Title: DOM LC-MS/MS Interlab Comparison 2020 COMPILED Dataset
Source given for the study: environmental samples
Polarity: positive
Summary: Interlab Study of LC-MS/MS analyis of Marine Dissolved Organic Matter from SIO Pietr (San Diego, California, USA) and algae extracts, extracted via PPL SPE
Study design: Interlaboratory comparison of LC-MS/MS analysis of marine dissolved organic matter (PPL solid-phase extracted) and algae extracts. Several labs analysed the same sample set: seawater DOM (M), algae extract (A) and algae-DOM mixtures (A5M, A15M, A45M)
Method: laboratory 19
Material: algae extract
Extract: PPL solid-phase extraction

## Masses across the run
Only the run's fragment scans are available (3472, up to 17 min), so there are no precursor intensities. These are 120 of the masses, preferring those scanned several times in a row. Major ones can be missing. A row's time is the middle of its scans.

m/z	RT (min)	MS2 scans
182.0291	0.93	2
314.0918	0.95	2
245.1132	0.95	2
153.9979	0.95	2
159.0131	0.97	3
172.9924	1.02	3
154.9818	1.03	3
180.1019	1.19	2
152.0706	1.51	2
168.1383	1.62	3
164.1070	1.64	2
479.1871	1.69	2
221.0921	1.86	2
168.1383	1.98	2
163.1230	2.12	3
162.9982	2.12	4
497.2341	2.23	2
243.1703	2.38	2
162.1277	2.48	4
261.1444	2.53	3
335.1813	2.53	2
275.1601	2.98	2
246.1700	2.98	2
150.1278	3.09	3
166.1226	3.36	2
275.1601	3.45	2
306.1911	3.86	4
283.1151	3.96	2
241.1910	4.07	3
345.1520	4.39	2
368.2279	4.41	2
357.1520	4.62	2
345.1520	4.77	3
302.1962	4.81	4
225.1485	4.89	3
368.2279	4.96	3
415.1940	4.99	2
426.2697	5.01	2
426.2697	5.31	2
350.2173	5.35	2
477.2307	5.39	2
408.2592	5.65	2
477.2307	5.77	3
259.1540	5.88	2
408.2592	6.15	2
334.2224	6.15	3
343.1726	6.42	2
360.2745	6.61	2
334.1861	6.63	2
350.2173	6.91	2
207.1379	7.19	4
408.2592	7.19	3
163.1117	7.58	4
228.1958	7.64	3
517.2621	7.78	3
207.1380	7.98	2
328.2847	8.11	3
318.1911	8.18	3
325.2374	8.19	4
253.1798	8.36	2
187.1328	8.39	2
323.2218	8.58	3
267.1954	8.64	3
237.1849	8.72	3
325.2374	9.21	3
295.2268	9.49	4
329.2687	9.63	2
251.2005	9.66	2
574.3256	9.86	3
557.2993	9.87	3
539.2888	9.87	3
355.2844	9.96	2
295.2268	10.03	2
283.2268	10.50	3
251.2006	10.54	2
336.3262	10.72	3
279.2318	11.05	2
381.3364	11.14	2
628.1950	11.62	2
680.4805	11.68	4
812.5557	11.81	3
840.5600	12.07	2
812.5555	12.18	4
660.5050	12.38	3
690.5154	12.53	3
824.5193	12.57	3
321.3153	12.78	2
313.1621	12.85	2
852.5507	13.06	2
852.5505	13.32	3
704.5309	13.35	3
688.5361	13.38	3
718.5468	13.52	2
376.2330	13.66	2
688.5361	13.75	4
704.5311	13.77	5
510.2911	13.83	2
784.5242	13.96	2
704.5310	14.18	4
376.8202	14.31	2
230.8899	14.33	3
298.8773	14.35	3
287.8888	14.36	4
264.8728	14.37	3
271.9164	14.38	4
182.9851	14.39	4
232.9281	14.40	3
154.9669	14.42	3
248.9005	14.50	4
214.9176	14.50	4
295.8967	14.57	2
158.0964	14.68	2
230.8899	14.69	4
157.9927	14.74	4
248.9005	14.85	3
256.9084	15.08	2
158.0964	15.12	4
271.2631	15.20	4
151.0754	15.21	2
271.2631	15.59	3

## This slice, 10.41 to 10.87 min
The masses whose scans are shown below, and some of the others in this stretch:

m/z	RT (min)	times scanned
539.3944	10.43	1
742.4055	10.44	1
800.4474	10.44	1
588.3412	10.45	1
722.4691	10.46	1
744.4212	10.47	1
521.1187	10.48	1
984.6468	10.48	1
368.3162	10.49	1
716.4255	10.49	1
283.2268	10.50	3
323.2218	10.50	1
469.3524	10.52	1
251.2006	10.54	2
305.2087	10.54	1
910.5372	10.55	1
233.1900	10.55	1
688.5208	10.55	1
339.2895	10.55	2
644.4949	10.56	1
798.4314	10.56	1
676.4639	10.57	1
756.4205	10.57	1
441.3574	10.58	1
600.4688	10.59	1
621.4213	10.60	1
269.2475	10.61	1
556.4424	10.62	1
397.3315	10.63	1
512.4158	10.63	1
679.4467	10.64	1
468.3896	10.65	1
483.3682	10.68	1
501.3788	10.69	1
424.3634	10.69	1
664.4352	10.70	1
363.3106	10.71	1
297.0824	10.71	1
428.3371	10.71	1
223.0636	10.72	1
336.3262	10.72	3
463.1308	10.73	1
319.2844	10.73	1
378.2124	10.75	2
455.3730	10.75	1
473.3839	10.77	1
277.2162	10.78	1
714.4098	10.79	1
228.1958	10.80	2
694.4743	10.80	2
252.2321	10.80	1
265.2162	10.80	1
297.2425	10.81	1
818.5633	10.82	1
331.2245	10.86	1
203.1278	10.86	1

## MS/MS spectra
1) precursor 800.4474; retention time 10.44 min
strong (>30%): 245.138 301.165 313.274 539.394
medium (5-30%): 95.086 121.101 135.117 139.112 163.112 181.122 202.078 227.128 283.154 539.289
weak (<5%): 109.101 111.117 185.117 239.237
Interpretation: A weak lead: SQDG 28:2;O3, C37H66O15S, [M+NH4]+.
Peak assignments: m/z 539.394 C31H55O7+; m/z 539.289 C25H47O10S+; m/z 313.274 C19H37O3+; m/z 301.165 C15H25O6+; m/z 283.154 C15H23O5+; m/z 245.138 C12H21O5+; m/z 227.128 C12H19O4+; m/z 181.122 C11H17O2+; m/z 163.112 C11H15O+; m/z 139.112 C9H15O+; m/z 135.117 C10H15+; m/z 109.101 C8H13+; m/z 95.086 C7H11+

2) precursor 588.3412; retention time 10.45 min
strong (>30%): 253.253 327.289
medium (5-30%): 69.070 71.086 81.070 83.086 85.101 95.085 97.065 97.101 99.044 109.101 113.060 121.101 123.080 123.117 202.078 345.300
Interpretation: A weak lead: SQMG 17:0, C26H50O11S, [M+NH4]+.
Peak assignments: m/z 345.300 C20H41O4+; m/z 327.289 C20H39O3+; m/z 253.253 C17H33O+; m/z 113.060 C6H9O2+; m/z 109.101 C8H13+; m/z 99.044 C5H7O2+; m/z 97.101 C7H13+; m/z 97.065 C6H9O+; m/z 95.085 C7H11+; m/z 85.101 C6H13+; m/z 83.086 C6H11+; m/z 81.070 C6H9+; m/z 71.086 C5H11+; m/z 69.070 C5H9+

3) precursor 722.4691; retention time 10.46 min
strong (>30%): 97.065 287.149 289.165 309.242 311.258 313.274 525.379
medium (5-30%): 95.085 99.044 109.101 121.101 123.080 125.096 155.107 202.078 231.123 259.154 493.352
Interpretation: Likely formula C36H64O13 ([M+NH4]+, ion C36H68NO13+). This scan alone may not settle the call.
Peak assignments: m/z 525.379 C30H53O7+ loss of C6H15NO6; m/z 313.274 C19H37O3+; m/z 311.258 C19H35O3+; m/z 309.242 C19H33O3+; m/z 289.165 C14H25O6+; m/z 287.149 C14H23O6+; m/z 259.154 C13H23O5+; m/z 231.123 C11H19O5+; m/z 155.107 C9H15O2+; m/z 109.101 C8H13+; m/z 99.044 C5H7O2+; m/z 97.065 C6H9O+; m/z 95.085 C7H11+

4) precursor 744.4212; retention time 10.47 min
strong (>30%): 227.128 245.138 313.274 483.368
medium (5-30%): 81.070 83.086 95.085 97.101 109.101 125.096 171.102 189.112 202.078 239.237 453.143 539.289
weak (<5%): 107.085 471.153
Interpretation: A weak lead: SQDG 25:1;O2, C34H62O14S, [M+NH4]+.
Peak assignments: m/z 539.289 C25H47O10S+; m/z 483.368 C28H51O6+; m/z 471.153 C18H31O12S+; m/z 313.274 C19H37O3+; m/z 245.138 C12H21O5+; m/z 239.237 C16H31O+; m/z 227.128 C12H19O4+; m/z 189.112 C9H17O4+; m/z 171.102 C9H15O3+; m/z 109.101 C8H13+; m/z 97.101 C7H13+; m/z 95.085 C7H11+; m/z 83.086 C6H11+; m/z 81.070 C6H9+

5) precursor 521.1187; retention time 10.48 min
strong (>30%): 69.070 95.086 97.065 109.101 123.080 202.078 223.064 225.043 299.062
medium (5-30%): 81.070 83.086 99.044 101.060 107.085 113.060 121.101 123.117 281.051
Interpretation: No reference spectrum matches. No formula scored well. Fragments with one fitting formula: 113.060 C6H9O2+, 109.101 C8H13+, 107.085 C8H11+, 101.060 C5H9O2+, 99.044 C5H7O2+, 97.065 C6H9O+, 95.086 C7H11+, 83.086 C6H11+, 81.070 C6H9+, 69.070 C5H9+.

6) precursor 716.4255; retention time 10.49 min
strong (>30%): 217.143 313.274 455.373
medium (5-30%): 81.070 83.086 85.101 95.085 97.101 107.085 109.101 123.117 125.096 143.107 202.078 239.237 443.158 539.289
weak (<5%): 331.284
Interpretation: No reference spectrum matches. No formula scored well. Fragments with one fitting formula: 143.107 C8H15O2+, 109.101 C8H13+, 107.085 C8H11+, 97.101 C7H13+, 95.085 C7H11+, 85.101 C6H13+, 83.086 C6H11+, 81.070 C6H9+.

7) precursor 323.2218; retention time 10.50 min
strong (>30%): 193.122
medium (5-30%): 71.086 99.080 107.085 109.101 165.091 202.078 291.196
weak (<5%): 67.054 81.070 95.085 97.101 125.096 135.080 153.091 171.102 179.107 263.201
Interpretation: Likely formula C19H30O4 ([M+H]+, ion C19H31O4+).
Peak assignments: m/z 291.196 C18H27O3+ loss of CH4O; m/z 263.201 C17H27O2+ loss of C2H4O2; m/z 193.122 C12H17O2+ loss of C7H14O2; m/z 179.107 C11H15O2+ loss of C8H16O2; m/z 165.091 C10H13O2+ loss of C9H18O2; m/z 109.101 C8H13+; m/z 107.085 C8H11+; m/z 99.080 C6H11O+; m/z 71.086 C5H11+

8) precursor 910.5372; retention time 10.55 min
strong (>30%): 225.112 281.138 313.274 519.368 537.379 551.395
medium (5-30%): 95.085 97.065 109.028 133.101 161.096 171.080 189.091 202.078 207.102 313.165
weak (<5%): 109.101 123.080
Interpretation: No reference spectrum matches. No formula scored well. Fragments with one fitting formula: 133.101 C10H13+, 109.028 C6H5O2+, 97.065 C6H9O+, 95.085 C7H11+.

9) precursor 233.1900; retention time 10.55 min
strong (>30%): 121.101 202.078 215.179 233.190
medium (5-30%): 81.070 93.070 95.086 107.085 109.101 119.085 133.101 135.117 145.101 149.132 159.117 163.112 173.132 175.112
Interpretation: Ion formula C16H25O+; adduct and structure open.
Peak assignments: m/z 233.190 C16H25O+ (precursor); m/z 215.179 C16H23+ loss of H2O; m/z 175.112 C12H15O+ loss of C4H10; m/z 173.132 C13H17+ loss of C3H8O; m/z 163.112 C11H15O+ loss of C5H10; m/z 159.117 C12H15+ loss of C4H10O; m/z 149.132 C11H17+ loss of C5H8O; m/z 145.101 C11H13+ loss of C5H12O; m/z 135.117 C10H15+ loss of C6H10O; m/z 133.101 C10H13+ loss of C6H12O; m/z 119.085 C9H11+ loss of C7H14O; m/z 109.101 C8H13+ loss of C8H12O; m/z 107.085 C8H11+ loss of C8H14O; m/z 95.086 C7H11+ loss of C9H14O; m/z 93.070 C7H9+ loss of C9H16O; m/z 81.070 C6H9+ loss of C10H16O

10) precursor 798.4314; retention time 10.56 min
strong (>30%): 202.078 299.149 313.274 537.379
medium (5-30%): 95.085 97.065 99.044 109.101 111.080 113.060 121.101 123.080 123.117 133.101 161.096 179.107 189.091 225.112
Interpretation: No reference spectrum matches. No formula scored well. Fragments with one fitting formula: 133.101 C10H13+, 113.060 C6H9O2+, 111.080 C7H11O+, 109.101 C8H13+, 99.044 C5H7O2+, 97.065 C6H9O+, 95.085 C7H11+.

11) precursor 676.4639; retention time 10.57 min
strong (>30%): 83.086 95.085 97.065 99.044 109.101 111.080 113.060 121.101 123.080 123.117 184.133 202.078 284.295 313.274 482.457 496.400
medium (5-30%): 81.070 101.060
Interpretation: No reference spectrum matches. No formula scored well. Losses from the precursor: C6H12O6 to 496.400. Fragments with one fitting formula: 113.060 C6H9O2+, 111.080 C7H11O+, 109.101 C8H13+, 101.060 C5H9O2+, 99.044 C5H7O2+, 97.065 C6H9O+, 95.085 C7H11+, 83.086 C6H11+, 81.070 C6H9+.

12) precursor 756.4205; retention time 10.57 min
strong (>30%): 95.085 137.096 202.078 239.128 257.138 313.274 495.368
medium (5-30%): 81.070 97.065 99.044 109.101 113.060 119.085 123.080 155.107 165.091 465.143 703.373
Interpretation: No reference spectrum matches. No formula scored well. Fragments with one fitting formula: 165.091 C10H13O2+, 155.107 C9H15O2+, 119.085 C9H11+, 113.060 C6H9O2+, 109.101 C8H13+, 99.044 C5H7O2+, 97.065 C6H9O+, 95.085 C7H11+, 81.070 C6H9+.

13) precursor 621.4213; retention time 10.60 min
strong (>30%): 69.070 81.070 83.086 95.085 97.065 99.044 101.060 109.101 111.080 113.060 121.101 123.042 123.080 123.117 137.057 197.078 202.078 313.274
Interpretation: Ion formula probably C32H61O11+. This ion alone may not settle the call.
Peak assignments: m/z 313.274 C19H37O3+; m/z 113.060 C6H9O2+; m/z 111.080 C7H11O+; m/z 109.101 C8H13+; m/z 101.060 C5H9O2+; m/z 99.044 C5H7O2+; m/z 97.065 C6H9O+; m/z 95.085 C7H11+; m/z 83.086 C6H11+; m/z 81.070 C6H9+; m/z 69.070 C5H9+

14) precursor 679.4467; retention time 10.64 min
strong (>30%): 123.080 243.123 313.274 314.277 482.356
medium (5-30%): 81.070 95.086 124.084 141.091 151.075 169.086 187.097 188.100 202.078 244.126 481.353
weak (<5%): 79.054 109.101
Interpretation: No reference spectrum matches. No formula scored well. Fragments with one fitting formula: 169.086 C9H13O3+, 151.075 C9H11O2+, 141.091 C8H13O2+, 95.086 C7H11+, 81.070 C6H9+.

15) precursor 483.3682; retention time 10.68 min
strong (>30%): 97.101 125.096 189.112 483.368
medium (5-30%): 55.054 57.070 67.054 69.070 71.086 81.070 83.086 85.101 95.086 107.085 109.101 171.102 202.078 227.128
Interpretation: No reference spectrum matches. Ranked ion formulas (unconfirmed): C28H51O6+ 0.88. The first would be C28H50O6 as [M+H]+. Under C28H51O6+: assigned product ions: 227.128 C12H19O4+, 189.112 C9H17O4+, 171.102 C9H15O3+, 109.101 C8H13+, 107.085 C8H11+, 97.101 C7H13+, 95.086 C7H11+, 85.101 C6H13+, 83.086 C6H11+, 81.070 C6H9+, 71.086 C5H11+, 69.070 C5H9+, 67.054 C5H7+, 57.070 C4H9+, 55.054 C4H7+.

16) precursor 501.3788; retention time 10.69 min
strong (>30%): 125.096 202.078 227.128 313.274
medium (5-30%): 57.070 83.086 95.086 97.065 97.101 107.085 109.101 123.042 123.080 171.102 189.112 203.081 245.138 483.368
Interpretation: Ion formula C28H53O7+; adduct and structure open. Likely class: Glycerolipids.
Peak assignments: m/z 483.368 C28H51O6+ loss of H2O; m/z 313.274 C19H37O3+ loss of C9H16O4; m/z 245.138 C12H21O5+; m/z 227.128 C12H19O4+; m/z 189.112 C9H17O4+; m/z 171.102 C9H15O3+; m/z 109.101 C8H13+; m/z 107.085 C8H11+; m/z 97.101 C7H13+; m/z 97.065 C6H9O+; m/z 95.086 C7H11+; m/z 83.086 C6H11+; m/z 57.070 C4H9+

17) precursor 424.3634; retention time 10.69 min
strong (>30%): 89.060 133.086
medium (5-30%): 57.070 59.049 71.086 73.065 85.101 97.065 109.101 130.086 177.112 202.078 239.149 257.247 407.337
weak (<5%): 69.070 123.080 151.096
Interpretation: [M+NH4]+ of C22H46O6; a weak lead is Laureth-5, CCCCCCCCCCCCOCCOCCOCCOCCOCCO or something close to it. Likely class: Organooxygen compounds.
Peak assignments: m/z 407.337 C22H47O6+ loss of NH3; m/z 239.149 C10H23O6+ loss of C12H27N; m/z 109.101 C8H13+; m/z 97.065 C6H9O+; m/z 85.101 C6H13+; m/z 73.065 C4H9O+; m/z 71.086 C5H11+; m/z 69.070 C5H9+; m/z 59.049 C3H7O+; m/z 57.070 C4H9+

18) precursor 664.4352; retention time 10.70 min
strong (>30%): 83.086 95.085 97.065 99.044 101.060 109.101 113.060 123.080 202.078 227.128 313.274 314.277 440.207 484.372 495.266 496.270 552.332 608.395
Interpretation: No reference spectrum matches. No formula scored well. Losses from the precursor: C6H12O6 to 484.372. Fragments with one fitting formula: 113.060 C6H9O2+, 109.101 C8H13+, 101.060 C5H9O2+, 99.044 C5H7O2+, 97.065 C6H9O+, 95.085 C7H11+, 83.086 C6H11+.

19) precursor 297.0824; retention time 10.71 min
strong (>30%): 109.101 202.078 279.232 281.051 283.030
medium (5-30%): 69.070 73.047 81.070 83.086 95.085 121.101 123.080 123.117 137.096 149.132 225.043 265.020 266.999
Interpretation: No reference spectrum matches. No formula scored well. Fragments with one fitting formula: 95.085 C7H11+, 83.086 C6H11+, 81.070 C6H9+, 69.070 C5H9+.

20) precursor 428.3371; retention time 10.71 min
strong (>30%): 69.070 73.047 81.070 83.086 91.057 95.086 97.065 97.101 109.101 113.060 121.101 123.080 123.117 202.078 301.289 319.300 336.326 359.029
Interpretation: Ion formula probably C24H46NO5+.
Peak assignments: m/z 336.326 C22H42NO+ loss of C2H4O4; m/z 319.300 C22H39O+ loss of C2H7NO4; m/z 301.289 C22H37+; m/z 113.060 C6H9O2+; m/z 109.101 C8H13+; m/z 97.101 C7H13+; m/z 97.065 C6H9O+; m/z 95.086 C7H11+; m/z 83.086 C6H11+; m/z 81.070 C6H9+; m/z 69.070 C5H9+

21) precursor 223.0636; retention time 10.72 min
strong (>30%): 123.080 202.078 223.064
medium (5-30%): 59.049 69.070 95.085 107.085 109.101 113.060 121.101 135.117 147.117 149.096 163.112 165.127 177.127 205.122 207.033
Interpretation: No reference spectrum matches. No formula scored well. Fragments with one fitting formula: 113.060 C6H9O2+, 107.085 C8H11+, 95.085 C7H11+, 69.070 C5H9+, 59.049 C3H7O+.

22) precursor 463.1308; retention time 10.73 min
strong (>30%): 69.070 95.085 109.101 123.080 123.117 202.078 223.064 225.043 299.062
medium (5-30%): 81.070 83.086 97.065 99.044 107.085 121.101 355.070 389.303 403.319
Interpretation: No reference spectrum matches. No formula scored well. Fragments with one fitting formula: 109.101 C8H13+, 107.085 C8H11+, 99.044 C5H7O2+, 97.065 C6H9O+, 95.085 C7H11+, 83.086 C6H11+, 81.070 C6H9+, 69.070 C5H9+.

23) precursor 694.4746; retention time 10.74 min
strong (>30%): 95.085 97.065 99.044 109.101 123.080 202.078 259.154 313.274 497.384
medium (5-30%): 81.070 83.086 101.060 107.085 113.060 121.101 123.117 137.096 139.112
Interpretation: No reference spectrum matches. No formula scored well. Fragments with one fitting formula: 139.112 C9H15O+, 113.060 C6H9O2+, 109.101 C8H13+, 107.085 C8H11+, 101.060 C5H9O2+, 99.044 C5H7O2+, 97.065 C6H9O+, 95.085 C7H11+, 83.086 C6H11+, 81.070 C6H9+.

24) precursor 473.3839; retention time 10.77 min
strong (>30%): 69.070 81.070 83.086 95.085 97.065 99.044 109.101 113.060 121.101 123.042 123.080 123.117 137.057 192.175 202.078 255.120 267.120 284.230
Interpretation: Ion formula probably C27H53O6+.
Peak assignments: m/z 113.060 C6H9O2+; m/z 109.101 C8H13+; m/z 99.044 C5H7O2+; m/z 97.065 C6H9O+; m/z 95.085 C7H11+; m/z 83.086 C6H11+; m/z 81.070 C6H9+; m/z 69.070 C5H9+

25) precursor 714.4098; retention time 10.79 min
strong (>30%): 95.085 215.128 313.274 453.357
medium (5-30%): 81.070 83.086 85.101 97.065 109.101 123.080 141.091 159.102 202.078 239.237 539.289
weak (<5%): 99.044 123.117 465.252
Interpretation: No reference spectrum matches. No formula scored well. Fragments with one fitting formula: 159.102 C8H15O3+, 141.091 C8H13O2+, 109.101 C8H13+, 97.065 C6H9O+, 95.085 C7H11+, 85.101 C6H13+, 83.086 C6H11+, 81.070 C6H9+.

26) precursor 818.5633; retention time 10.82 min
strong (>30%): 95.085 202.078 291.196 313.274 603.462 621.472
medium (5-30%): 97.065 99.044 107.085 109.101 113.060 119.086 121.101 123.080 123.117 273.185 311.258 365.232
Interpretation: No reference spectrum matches. No formula scored well. Fragments with one fitting formula: 119.086 C9H11+, 113.060 C6H9O2+, 109.101 C8H13+, 107.085 C8H11+, 99.044 C5H7O2+, 97.065 C6H9O+, 95.085 C7H11+.

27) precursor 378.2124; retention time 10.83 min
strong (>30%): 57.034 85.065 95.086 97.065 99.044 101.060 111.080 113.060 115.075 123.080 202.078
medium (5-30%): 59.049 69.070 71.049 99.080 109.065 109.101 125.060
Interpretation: Ion formula probably C17H32NO8+.
Peak assignments: m/z 125.060 C7H9O2+; m/z 115.075 C6H11O2+; m/z 113.060 C6H9O2+; m/z 111.080 C7H11O+; m/z 109.101 C8H13+; m/z 109.065 C7H9O+; m/z 101.060 C5H9O2+; m/z 99.080 C6H11O+; m/z 99.044 C5H7O2+; m/z 97.065 C6H9O+; m/z 95.086 C7H11+; m/z 85.065 C5H9O+; m/z 71.049 C4H7O+; m/z 69.070 C5H9+; m/z 59.049 C3H7O+; m/z 57.034 C3H5O+

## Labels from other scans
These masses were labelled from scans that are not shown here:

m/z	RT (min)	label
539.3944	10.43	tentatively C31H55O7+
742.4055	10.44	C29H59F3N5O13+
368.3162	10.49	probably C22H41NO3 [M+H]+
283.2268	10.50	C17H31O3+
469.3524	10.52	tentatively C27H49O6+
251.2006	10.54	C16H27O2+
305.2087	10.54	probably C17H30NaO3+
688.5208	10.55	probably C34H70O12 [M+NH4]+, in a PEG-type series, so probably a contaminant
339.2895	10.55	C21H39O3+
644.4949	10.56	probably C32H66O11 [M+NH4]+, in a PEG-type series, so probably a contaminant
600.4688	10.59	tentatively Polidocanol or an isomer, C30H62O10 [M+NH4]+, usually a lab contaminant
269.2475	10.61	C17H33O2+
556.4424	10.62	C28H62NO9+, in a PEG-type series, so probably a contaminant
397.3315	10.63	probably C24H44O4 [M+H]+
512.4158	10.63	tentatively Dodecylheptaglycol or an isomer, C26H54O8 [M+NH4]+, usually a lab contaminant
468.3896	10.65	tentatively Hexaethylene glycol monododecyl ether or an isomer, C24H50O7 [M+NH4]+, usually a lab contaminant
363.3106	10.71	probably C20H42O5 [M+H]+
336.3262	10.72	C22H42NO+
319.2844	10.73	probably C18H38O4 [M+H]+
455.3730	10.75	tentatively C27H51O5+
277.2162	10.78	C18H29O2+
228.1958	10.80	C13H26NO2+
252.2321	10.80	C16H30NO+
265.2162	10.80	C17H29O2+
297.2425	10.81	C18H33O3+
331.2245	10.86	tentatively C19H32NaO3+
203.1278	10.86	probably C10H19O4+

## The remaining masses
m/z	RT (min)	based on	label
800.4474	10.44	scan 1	tentatively SQDG 28:2;O3, C37H66O15S [M+NH4]+
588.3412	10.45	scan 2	tentatively SQMG 17:0, C26H50O11S [M+NH4]+
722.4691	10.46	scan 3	probably C36H64O13 [M+NH4]+
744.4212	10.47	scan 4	tentatively SQDG 25:1;O2, C34H62O14S [M+NH4]+
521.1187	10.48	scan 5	unknown
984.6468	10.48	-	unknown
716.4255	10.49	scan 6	unknown
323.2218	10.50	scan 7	probably C19H30O4 [M+H]+
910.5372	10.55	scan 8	unknown
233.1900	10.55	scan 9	C16H25O+
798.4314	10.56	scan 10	unknown
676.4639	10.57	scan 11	unknown
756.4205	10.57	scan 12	unknown
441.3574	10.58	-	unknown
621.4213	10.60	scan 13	tentatively C32H61O11+
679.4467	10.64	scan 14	unknown
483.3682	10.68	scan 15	unknown
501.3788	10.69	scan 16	C28H53O7+
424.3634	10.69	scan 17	tentatively Laureth-5 or an isomer, C22H46O6 [M+NH4]+, usually a lab contaminant
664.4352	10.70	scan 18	unknown
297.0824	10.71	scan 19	unknown
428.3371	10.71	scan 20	tentatively C24H46NO5+
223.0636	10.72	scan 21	unknown
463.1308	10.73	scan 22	unknown
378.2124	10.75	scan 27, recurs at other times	tentatively C17H32NO8+ (perhaps background, or a peak's tail)
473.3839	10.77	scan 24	tentatively C27H53O6+
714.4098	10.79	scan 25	unknown
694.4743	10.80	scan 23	unknown
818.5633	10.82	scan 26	unknown